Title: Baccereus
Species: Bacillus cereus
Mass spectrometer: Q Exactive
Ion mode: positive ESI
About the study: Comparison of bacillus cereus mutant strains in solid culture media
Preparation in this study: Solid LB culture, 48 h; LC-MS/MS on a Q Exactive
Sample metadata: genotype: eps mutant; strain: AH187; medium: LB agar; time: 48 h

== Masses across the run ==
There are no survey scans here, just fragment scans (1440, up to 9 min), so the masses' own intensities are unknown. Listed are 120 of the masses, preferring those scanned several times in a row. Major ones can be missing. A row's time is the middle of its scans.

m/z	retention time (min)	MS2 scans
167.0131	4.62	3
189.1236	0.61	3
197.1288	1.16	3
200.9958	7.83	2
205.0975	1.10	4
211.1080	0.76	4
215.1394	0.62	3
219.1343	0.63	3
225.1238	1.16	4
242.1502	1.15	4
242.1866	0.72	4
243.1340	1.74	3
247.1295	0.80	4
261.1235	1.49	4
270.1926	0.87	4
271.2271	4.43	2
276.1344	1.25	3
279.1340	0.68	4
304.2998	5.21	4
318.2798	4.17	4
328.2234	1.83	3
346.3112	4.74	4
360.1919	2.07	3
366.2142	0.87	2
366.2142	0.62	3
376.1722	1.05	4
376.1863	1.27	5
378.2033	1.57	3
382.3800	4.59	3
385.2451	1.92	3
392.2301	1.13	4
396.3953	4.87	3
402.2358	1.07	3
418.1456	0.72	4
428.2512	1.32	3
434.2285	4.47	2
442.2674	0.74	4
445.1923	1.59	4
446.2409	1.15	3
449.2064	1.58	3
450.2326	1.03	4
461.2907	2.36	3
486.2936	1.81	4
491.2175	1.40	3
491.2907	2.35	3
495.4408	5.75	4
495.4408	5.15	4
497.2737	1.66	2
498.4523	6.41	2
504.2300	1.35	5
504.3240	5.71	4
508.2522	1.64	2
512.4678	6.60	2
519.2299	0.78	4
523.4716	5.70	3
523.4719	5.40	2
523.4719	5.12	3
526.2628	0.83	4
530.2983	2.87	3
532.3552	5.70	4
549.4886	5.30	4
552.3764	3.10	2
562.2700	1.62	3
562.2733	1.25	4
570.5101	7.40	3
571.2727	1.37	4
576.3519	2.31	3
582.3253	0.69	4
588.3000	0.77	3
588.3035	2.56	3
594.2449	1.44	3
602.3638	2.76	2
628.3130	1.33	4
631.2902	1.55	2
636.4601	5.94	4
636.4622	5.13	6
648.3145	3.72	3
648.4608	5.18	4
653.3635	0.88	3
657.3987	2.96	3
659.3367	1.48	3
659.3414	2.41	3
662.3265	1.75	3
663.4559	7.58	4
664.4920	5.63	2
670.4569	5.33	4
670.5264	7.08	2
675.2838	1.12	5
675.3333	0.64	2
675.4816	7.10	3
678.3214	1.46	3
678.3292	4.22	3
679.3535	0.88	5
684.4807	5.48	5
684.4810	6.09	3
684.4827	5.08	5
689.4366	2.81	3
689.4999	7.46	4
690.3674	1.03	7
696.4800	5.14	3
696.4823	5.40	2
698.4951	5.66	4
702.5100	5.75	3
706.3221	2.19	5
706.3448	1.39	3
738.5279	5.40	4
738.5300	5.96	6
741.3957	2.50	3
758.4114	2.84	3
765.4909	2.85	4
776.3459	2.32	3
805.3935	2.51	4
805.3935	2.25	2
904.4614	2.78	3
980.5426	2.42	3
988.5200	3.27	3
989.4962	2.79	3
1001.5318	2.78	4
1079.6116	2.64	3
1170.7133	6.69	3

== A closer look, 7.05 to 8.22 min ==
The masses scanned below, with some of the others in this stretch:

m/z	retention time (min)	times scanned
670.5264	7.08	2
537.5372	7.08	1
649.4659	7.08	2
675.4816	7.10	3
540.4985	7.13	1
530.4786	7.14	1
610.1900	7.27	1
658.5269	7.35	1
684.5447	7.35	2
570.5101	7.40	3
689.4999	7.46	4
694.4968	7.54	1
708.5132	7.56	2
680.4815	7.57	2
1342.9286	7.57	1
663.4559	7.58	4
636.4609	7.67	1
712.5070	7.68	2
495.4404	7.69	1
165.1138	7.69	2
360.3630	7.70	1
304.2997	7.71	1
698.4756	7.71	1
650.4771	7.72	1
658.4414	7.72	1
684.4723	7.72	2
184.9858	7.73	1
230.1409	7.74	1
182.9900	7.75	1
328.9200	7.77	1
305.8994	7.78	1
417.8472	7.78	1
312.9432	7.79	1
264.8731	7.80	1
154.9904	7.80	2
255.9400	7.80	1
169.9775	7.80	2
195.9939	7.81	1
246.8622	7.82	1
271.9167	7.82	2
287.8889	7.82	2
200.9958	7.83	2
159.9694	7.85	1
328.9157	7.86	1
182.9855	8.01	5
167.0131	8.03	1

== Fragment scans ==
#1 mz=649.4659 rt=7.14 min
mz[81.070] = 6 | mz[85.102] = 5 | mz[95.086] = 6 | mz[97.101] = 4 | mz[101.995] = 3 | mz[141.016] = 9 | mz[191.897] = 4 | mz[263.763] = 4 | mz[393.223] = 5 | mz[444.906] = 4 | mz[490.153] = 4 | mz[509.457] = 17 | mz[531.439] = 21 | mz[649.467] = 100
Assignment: Best ion formula, uncertain: C36H66NaO8+.
Assigned peaks: m/z 81.070 C6H9+ | m/z 85.102 C6H13+ | m/z 95.086 C7H11+ | m/z 97.101 C7H13+ | m/z 141.016 C4H6NaO4+ | m/z 509.457 C32H61O4+ | m/z 531.439 C32H60NaO4+ | m/z 649.467 C36H66NaO8+ (precursor)

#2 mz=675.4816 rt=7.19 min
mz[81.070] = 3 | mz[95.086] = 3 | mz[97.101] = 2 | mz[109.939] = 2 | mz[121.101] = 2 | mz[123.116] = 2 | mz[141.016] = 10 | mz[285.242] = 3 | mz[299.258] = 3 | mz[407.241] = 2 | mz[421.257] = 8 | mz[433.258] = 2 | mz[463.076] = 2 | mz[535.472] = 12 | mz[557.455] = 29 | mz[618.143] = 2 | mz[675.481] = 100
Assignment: Best ion formula, uncertain: C38H68NaO8+.
Assigned peaks: m/z 81.070 C6H9+ | m/z 95.086 C7H11+ | m/z 97.101 C7H13+ | m/z 121.101 C9H13+ | m/z 141.016 C4H6NaO4+ | m/z 285.242 C17H33O3+ | m/z 299.258 C18H35O3+ | m/z 407.241 C21H36NaO6+ | m/z 433.258 C23H38NaO6+ | m/z 535.472 C34H63O4+ | m/z 675.481 C38H68NaO8+ (precursor)

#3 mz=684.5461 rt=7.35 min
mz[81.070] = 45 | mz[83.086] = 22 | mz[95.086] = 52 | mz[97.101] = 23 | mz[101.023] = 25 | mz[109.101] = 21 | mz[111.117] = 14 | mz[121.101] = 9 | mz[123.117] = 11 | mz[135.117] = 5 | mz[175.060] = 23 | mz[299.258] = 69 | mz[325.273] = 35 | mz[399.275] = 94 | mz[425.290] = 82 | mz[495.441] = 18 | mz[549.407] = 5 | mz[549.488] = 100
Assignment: Small ions: 135.117 C10H15+, 123.117 C9H15+, 121.101 C9H13+, 111.117 C8H15+, 109.101 C8H13+, 101.023 C4H5O3+, 97.101 C7H13+, 95.086 C7H11+, 83.086 C6H11+, 81.070 C6H9+. Formula: undetermined. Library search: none.

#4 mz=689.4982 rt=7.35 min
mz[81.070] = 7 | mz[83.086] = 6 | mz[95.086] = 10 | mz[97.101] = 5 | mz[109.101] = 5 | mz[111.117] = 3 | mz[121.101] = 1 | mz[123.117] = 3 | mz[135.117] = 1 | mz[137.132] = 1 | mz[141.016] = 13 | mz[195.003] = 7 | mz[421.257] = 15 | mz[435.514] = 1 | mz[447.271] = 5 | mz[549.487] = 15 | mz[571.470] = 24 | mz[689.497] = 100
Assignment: Best ion formula, uncertain: C39H70NaO8+.
Assigned peaks: m/z 81.070 C6H9+ | m/z 83.086 C6H11+ | m/z 95.086 C7H11+ | m/z 97.101 C7H13+ | m/z 109.101 C8H13+ | m/z 111.117 C8H15+ | m/z 121.101 C9H13+ | m/z 123.117 C9H15+ | m/z 135.117 C10H15+ | m/z 137.132 C10H17+ | m/z 141.016 C4H6NaO4+ | m/z 421.257 C22H38NaO6+ | m/z 447.271 C24H40NaO6+ | m/z 571.470 C35H64NaO4+ | m/z 689.497 C39H70NaO8+ (precursor)

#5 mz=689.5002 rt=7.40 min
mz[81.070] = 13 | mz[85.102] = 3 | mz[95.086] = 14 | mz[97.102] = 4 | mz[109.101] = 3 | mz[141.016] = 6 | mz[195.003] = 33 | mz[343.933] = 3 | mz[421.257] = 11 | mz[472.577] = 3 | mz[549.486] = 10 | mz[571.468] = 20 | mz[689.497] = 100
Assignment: Best ion formula, uncertain: C39H70NaO8+. A better scan would help confirm this.
Assigned peaks: m/z 81.070 C6H9+ | m/z 85.102 C6H13+ | m/z 95.086 C7H11+ | m/z 97.102 C7H13+ | m/z 109.101 C8H13+ | m/z 141.016 C4H6NaO4+ | m/z 421.257 C22H38NaO6+ | m/z 689.497 C39H70NaO8+ (precursor)

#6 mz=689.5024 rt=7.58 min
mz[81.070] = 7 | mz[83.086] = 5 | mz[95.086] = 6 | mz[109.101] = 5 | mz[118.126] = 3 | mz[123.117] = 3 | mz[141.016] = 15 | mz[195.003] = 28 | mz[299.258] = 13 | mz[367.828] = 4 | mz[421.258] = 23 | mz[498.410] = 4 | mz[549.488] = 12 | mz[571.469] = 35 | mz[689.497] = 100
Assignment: Small ions: 123.117 C9H15+, 109.101 C8H13+, 95.086 C7H11+, 83.086 C6H11+, 81.070 C6H9+. Formula: undetermined. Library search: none.

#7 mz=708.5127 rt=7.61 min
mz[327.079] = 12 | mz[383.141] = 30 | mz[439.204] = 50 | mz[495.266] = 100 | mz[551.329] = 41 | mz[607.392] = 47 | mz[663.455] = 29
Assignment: Mass differences fit C2H7N to 663.455. Ranked ion formulas (unconfirmed): C44H71NO4P+ 0.15. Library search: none.

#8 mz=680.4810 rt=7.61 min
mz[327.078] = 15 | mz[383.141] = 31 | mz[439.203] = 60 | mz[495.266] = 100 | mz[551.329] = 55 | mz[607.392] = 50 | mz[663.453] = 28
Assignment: Likely Tris(2,4-di-tert-butylphenyl)phosphate, CC(C)(C)c1ccc(OP(=O)(Oc2ccc(C(C)(C)C)cc2C(C)(C)C)Oc2ccc(C(C)(C)C)cc2C(C)(C)C)c(C(C)(C)C)c1 (C42H63O4P, [M+NH4]+). Likely class: Organic phosphoric acids and derivatives.
Ranked candidates for C42H63O4P [M+NH4]+: Tris(2,4-di-tert-butylphenyl)phosphate, CC(C)(C)c1ccc(OP(=O)(Oc2ccc(C(C)(C)C)cc2C(C)(C)C)Oc2ccc(C(C)(C)C)cc2C(C)(C)C)c(C(C)(C)C)c1 (84%) | not listed (16%)
Assigned peaks: m/z 327.078 C18H16O4P+ | m/z 383.141 C22H24O4P+ | m/z 439.203 C26H32O4P+ | m/z 495.266 C30H40O4P+ | m/z 551.329 C34H48O4P+ | m/z 607.392 C38H56O4P+ (C4H11N lost) | m/z 663.453 C42H64O4P+ (NH3 lost)

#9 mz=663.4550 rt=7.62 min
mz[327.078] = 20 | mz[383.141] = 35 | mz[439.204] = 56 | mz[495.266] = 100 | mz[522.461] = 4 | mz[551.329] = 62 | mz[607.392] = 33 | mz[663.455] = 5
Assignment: Elutes with scan 8, and together they fit one molecule, C42H63O4P, as [M+NH4]+ there and [M+H]+ here. [M+H]+, C42H63O4P, CC(C)(C)c1ccc(OP(=O)(Oc2ccc(C(C)(C)C)cc2C(C)(C)C)Oc2ccc(C(C)(C)C)cc2C(C)(C)C)c(C(C)(C)C)c1, Tris(2,4-di-tert-butylphenyl)phosphate [level 2]. Compound class: Organic phosphoric acids and derivatives.
Assigned peaks: m/z 383.141 C22H24O4P+ | m/z 439.204 C26H32O4P+ | m/z 495.266 C30H40O4P+ | m/z 551.329 C34H48O4P+ | m/z 607.392 C38H56O4P+ (C4H8 lost) | m/z 663.455 C42H64O4P+ (precursor)

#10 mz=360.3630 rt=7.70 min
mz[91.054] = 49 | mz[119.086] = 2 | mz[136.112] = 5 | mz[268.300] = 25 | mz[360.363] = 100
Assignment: Likely Cetalkonium, CCCCCCCCCCCCCCCC[N+](C)(C)Cc1ccccc1 or a close isomer (C25H46N, [M]+). Likely class: Benzene and substituted derivatives.
Assigned peaks: m/z 91.054 C7H7+ | m/z 119.086 C9H11+ | m/z 136.112 C9H14N+ | m/z 268.300 C18H38N+ (C7H8 lost) | m/z 360.363 C25H46N+ (precursor)

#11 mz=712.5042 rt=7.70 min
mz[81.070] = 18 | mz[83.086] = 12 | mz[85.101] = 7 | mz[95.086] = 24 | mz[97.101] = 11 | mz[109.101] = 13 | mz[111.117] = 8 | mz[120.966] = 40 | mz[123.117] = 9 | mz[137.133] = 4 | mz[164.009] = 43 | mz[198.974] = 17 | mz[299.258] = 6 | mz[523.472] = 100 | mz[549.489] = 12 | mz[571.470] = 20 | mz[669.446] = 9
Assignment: Best ion formula, uncertain: C36H73NO10P+.

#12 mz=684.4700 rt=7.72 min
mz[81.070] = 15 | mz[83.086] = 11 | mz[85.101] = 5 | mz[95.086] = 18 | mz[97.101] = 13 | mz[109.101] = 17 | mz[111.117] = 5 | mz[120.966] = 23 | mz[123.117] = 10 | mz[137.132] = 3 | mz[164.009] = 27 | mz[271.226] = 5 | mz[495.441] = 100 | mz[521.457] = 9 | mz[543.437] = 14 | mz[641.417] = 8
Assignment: Small ions: 123.117 C9H15+, 109.101 C8H13+, 97.101 C7H13+, 95.086 C7H11+, 85.101 C6H13+, 83.086 C6H11+, 81.070 C6H9+. Formula: undetermined. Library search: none.

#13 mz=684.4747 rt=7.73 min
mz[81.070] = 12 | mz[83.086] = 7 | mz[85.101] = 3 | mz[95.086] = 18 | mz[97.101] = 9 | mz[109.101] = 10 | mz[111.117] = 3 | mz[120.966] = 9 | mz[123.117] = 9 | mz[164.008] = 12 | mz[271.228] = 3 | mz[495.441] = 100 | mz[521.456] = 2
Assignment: Small ions: 123.117 C9H15+, 109.101 C8H13+, 97.101 C7H13+, 95.086 C7H11+, 83.086 C6H11+, 81.070 C6H9+. Formula: undetermined. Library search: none.

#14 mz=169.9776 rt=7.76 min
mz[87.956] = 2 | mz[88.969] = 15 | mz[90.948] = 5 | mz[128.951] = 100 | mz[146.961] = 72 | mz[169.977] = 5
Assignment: Reads as inorganic or metal-containing ion.

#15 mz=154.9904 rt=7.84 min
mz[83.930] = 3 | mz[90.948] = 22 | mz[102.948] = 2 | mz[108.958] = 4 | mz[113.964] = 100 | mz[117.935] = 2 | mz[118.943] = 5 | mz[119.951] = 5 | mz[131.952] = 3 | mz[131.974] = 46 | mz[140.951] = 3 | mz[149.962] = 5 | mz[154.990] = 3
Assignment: Reads as inorganic or metal-containing ion.

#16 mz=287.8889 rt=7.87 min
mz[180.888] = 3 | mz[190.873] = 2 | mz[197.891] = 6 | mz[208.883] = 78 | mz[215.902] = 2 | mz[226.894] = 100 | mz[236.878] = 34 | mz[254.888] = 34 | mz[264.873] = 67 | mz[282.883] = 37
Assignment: Reads as inorganic or metal-containing ion.

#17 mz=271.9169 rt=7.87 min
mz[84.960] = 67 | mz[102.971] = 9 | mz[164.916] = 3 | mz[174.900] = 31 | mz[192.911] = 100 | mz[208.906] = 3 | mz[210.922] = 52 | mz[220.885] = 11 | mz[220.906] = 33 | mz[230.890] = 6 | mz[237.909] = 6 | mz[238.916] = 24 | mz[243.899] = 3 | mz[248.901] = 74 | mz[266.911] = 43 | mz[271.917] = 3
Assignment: Reads as inorganic or metal-containing ion.

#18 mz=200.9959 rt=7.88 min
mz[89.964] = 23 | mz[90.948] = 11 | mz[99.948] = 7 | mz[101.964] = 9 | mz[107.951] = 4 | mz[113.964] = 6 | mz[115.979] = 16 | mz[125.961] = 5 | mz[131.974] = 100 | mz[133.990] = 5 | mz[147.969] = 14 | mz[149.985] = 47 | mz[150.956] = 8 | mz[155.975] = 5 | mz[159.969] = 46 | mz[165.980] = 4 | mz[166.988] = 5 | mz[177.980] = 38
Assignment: Reads as inorganic or metal-containing ion.

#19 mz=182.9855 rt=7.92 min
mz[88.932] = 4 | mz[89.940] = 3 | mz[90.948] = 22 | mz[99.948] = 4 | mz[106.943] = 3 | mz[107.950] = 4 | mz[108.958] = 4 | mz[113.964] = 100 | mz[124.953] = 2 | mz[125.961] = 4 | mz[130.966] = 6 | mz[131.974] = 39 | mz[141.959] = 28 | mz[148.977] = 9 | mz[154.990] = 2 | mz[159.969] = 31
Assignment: Reads as inorganic or metal-containing ion.

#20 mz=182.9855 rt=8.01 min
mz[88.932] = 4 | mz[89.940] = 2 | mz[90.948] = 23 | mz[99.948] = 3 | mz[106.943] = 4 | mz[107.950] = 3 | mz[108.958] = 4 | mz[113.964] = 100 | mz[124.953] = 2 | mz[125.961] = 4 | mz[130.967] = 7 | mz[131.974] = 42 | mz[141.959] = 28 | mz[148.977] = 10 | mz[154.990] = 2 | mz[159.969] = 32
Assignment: Reads as inorganic or metal-containing ion.

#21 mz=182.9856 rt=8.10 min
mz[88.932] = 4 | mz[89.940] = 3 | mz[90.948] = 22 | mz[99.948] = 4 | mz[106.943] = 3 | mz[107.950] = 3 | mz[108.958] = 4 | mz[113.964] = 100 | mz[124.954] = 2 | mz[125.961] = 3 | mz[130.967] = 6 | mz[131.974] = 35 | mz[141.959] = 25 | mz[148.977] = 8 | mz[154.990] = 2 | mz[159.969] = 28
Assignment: Reads as inorganic or metal-containing ion.

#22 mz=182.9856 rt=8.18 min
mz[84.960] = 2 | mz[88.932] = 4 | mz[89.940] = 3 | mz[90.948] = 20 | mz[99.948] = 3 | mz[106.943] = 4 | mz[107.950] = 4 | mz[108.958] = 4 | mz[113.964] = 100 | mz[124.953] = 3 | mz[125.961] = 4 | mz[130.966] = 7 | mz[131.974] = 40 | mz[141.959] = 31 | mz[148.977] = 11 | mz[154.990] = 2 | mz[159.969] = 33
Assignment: Reads as inorganic or metal-containing ion.

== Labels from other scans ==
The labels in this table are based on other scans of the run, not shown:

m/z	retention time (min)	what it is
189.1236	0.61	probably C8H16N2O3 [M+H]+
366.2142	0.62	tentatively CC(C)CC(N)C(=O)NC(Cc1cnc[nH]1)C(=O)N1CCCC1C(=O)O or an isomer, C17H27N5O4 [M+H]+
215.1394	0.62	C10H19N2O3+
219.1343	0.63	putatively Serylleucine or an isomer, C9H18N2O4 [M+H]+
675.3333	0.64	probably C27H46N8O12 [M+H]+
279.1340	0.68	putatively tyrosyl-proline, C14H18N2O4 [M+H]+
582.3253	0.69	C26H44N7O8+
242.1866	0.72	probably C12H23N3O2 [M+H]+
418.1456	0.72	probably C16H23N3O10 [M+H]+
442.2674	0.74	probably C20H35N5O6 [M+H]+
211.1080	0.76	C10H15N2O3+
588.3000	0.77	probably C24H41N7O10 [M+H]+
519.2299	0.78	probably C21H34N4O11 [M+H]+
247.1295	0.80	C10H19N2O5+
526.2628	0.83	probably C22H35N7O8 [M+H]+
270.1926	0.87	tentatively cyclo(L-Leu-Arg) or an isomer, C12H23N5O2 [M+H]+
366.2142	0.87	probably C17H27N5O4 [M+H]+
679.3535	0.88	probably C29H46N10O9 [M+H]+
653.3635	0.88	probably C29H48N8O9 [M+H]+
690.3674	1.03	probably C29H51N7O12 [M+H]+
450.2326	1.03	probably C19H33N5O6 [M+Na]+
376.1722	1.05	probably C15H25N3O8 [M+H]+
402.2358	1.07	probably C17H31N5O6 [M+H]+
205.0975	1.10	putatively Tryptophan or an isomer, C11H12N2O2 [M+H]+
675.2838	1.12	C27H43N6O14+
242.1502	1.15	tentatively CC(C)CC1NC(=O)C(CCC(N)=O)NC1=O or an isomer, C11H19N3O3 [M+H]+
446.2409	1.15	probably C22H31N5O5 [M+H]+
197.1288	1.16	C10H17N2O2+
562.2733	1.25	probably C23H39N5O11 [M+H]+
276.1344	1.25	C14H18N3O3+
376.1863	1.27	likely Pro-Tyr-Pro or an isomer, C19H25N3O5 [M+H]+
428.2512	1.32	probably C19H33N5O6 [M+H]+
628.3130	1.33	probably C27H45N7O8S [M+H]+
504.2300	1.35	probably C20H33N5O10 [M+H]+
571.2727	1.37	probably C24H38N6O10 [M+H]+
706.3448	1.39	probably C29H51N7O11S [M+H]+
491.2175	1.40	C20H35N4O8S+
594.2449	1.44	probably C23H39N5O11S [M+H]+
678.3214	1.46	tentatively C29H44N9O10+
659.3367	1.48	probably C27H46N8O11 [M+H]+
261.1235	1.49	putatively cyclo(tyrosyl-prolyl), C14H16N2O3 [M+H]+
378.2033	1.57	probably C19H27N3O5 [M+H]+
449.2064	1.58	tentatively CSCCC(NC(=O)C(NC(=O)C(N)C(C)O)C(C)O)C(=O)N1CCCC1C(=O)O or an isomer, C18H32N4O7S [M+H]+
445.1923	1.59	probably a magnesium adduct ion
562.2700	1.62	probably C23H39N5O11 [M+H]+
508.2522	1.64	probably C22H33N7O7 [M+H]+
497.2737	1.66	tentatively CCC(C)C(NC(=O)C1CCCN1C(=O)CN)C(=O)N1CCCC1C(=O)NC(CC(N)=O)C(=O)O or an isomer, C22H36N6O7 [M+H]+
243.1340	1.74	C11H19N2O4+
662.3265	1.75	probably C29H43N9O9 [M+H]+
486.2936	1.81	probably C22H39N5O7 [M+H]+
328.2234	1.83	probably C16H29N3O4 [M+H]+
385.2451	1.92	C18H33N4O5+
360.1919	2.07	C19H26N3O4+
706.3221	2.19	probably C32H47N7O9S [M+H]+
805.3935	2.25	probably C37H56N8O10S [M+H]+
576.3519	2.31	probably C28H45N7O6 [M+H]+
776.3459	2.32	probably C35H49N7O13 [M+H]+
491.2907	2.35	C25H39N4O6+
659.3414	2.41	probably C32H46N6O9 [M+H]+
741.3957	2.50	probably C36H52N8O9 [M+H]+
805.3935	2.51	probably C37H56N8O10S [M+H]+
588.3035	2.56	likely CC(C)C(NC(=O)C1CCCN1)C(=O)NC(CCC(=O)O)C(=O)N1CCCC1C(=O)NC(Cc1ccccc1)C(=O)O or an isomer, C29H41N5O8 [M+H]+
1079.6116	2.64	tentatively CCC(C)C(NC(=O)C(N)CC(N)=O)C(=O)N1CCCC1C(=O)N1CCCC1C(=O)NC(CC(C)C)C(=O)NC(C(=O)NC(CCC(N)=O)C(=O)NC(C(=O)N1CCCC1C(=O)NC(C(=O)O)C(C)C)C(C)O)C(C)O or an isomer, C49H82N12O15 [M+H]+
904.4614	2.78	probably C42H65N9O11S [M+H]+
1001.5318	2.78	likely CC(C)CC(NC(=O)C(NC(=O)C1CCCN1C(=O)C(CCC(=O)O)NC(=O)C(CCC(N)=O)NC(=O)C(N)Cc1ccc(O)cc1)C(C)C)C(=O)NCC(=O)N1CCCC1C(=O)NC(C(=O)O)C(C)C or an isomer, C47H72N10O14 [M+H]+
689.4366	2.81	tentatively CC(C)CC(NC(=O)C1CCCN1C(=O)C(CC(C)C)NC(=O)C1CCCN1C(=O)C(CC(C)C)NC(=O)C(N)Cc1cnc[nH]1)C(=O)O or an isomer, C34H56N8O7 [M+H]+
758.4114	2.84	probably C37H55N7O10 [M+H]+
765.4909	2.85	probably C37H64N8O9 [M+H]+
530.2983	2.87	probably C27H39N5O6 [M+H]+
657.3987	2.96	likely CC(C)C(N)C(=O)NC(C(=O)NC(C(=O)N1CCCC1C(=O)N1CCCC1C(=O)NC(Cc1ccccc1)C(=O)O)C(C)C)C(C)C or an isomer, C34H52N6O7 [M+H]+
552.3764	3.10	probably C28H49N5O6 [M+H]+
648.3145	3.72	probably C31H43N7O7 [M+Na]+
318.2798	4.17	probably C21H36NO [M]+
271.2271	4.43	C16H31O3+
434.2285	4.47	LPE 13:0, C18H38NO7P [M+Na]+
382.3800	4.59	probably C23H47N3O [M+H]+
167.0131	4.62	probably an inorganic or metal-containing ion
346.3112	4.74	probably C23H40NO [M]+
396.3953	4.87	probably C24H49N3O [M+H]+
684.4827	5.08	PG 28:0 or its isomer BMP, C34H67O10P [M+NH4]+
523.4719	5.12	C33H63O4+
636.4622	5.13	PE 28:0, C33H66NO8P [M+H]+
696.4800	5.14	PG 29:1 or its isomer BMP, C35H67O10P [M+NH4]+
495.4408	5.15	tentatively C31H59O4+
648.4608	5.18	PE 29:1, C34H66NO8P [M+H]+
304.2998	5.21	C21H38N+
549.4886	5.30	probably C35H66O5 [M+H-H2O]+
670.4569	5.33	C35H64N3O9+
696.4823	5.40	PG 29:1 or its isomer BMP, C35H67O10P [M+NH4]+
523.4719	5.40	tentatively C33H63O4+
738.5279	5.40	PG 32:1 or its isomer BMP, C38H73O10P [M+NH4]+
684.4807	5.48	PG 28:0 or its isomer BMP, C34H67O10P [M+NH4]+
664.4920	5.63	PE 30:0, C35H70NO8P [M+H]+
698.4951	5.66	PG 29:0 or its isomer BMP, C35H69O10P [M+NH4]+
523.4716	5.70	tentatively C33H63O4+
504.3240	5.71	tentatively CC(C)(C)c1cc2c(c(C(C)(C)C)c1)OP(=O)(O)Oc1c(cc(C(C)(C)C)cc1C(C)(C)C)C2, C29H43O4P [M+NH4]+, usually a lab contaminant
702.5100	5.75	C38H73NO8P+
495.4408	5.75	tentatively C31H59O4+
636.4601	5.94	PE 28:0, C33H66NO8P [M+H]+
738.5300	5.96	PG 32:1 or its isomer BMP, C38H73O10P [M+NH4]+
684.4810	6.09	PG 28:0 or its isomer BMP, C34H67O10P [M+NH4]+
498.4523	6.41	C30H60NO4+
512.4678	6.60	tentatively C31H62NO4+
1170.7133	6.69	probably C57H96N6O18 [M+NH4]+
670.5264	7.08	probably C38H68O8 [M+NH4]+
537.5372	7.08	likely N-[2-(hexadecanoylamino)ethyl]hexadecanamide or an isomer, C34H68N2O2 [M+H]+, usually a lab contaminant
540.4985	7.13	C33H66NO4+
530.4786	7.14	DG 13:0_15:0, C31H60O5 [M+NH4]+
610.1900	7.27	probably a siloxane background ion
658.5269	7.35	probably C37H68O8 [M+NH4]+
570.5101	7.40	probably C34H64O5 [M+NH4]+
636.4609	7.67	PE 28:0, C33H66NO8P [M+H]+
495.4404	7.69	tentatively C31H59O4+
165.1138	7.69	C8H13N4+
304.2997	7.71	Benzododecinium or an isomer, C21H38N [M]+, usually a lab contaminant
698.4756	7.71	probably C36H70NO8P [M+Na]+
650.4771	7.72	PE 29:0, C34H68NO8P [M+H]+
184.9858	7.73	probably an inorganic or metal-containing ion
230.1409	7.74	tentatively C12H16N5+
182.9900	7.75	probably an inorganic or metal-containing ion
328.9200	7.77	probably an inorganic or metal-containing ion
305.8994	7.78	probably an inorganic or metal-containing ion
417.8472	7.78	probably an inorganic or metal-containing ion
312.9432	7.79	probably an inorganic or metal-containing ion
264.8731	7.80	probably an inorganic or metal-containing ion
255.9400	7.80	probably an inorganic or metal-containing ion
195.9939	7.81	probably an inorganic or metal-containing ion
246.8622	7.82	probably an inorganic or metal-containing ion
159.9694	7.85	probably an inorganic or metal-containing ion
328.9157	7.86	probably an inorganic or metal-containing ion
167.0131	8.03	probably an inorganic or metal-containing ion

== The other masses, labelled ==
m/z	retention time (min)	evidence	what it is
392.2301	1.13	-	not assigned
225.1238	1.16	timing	probably [M+H-NH3]+ of the molecule that gives 242.1502 (tentatively CC(C)CC1NC(=O)C(CCC(N)=O)NC1=O or an isomer)
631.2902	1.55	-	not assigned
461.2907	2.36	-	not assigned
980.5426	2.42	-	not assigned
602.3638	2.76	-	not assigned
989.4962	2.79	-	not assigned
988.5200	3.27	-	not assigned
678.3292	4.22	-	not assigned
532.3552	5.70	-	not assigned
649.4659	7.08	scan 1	tentatively C36H66NaO8+
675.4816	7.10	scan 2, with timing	probably [M+Na]+ of the molecule that gives 670.5264 (C38H68O8)
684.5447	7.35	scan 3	not assigned
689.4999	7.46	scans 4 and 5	tentatively C39H70NaO8+
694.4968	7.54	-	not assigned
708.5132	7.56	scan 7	not assigned
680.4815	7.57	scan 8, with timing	probably [M+NH4]+ of the molecule that gives 663.4559 (putatively Tris(2,4-di-tert-butylphenyl)phosphate), usually a lab contaminant
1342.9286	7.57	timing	probably [2M+NH4]+ of the molecule that gives 663.4559 (putatively Tris(2,4-di-tert-butylphenyl)phosphate), usually a lab contaminant
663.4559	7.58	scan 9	putatively Tris(2,4-di-tert-butylphenyl)phosphate, C42H63O4P [M+H]+, usually a lab contaminant
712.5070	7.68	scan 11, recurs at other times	perhaps an isotope peak of C36H73NO10P+ (perhaps background, or a peak's tail)
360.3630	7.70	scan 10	likely Cetalkonium or an isomer, C25H46N [M]+, usually a lab contaminant
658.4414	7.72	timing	probably [M+Na]+ of the molecule that gives 636.4609 (PE 28:0)
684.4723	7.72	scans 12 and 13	not assigned
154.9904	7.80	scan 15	probably an inorganic or metal-containing ion
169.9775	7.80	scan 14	probably an inorganic or metal-containing ion
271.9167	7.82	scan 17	probably an inorganic or metal-containing ion
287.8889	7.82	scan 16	probably an inorganic or metal-containing ion
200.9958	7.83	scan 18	probably an inorganic or metal-containing ion
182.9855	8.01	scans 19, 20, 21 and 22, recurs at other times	probably an inorganic or metal-containing ion (perhaps background, or a peak's tail)

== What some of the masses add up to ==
- At 1.15 min, 2 masses probably come from one molecule, tentatively CC(C)CC1NC(=O)C(CCC(N)=O)NC1=O or an isomer (C11H19N3O3): 242.1502 [M+H]+ and 225.1238 [M+H-NH3]+.
- At 7.08 min, 2 masses probably come from one molecule, C38H68O8: 670.5264 [M+NH4]+ and 675.4816 [M+Na]+.
- At 7.58 min, 3 masses probably come from one molecule, putatively Tris(2,4-di-tert-butylphenyl)phosphate (C42H63O4P), usually a lab contaminant: 663.4559 [M+H]+, 680.4815 [M+NH4]+ and 1342.9286 [2M+NH4]+.
- At 7.67 min, 2 masses probably come from one molecule, PE 28:0 (C33H66NO8P): 636.4609 [M+H]+ and 658.4414 [M+Na]+.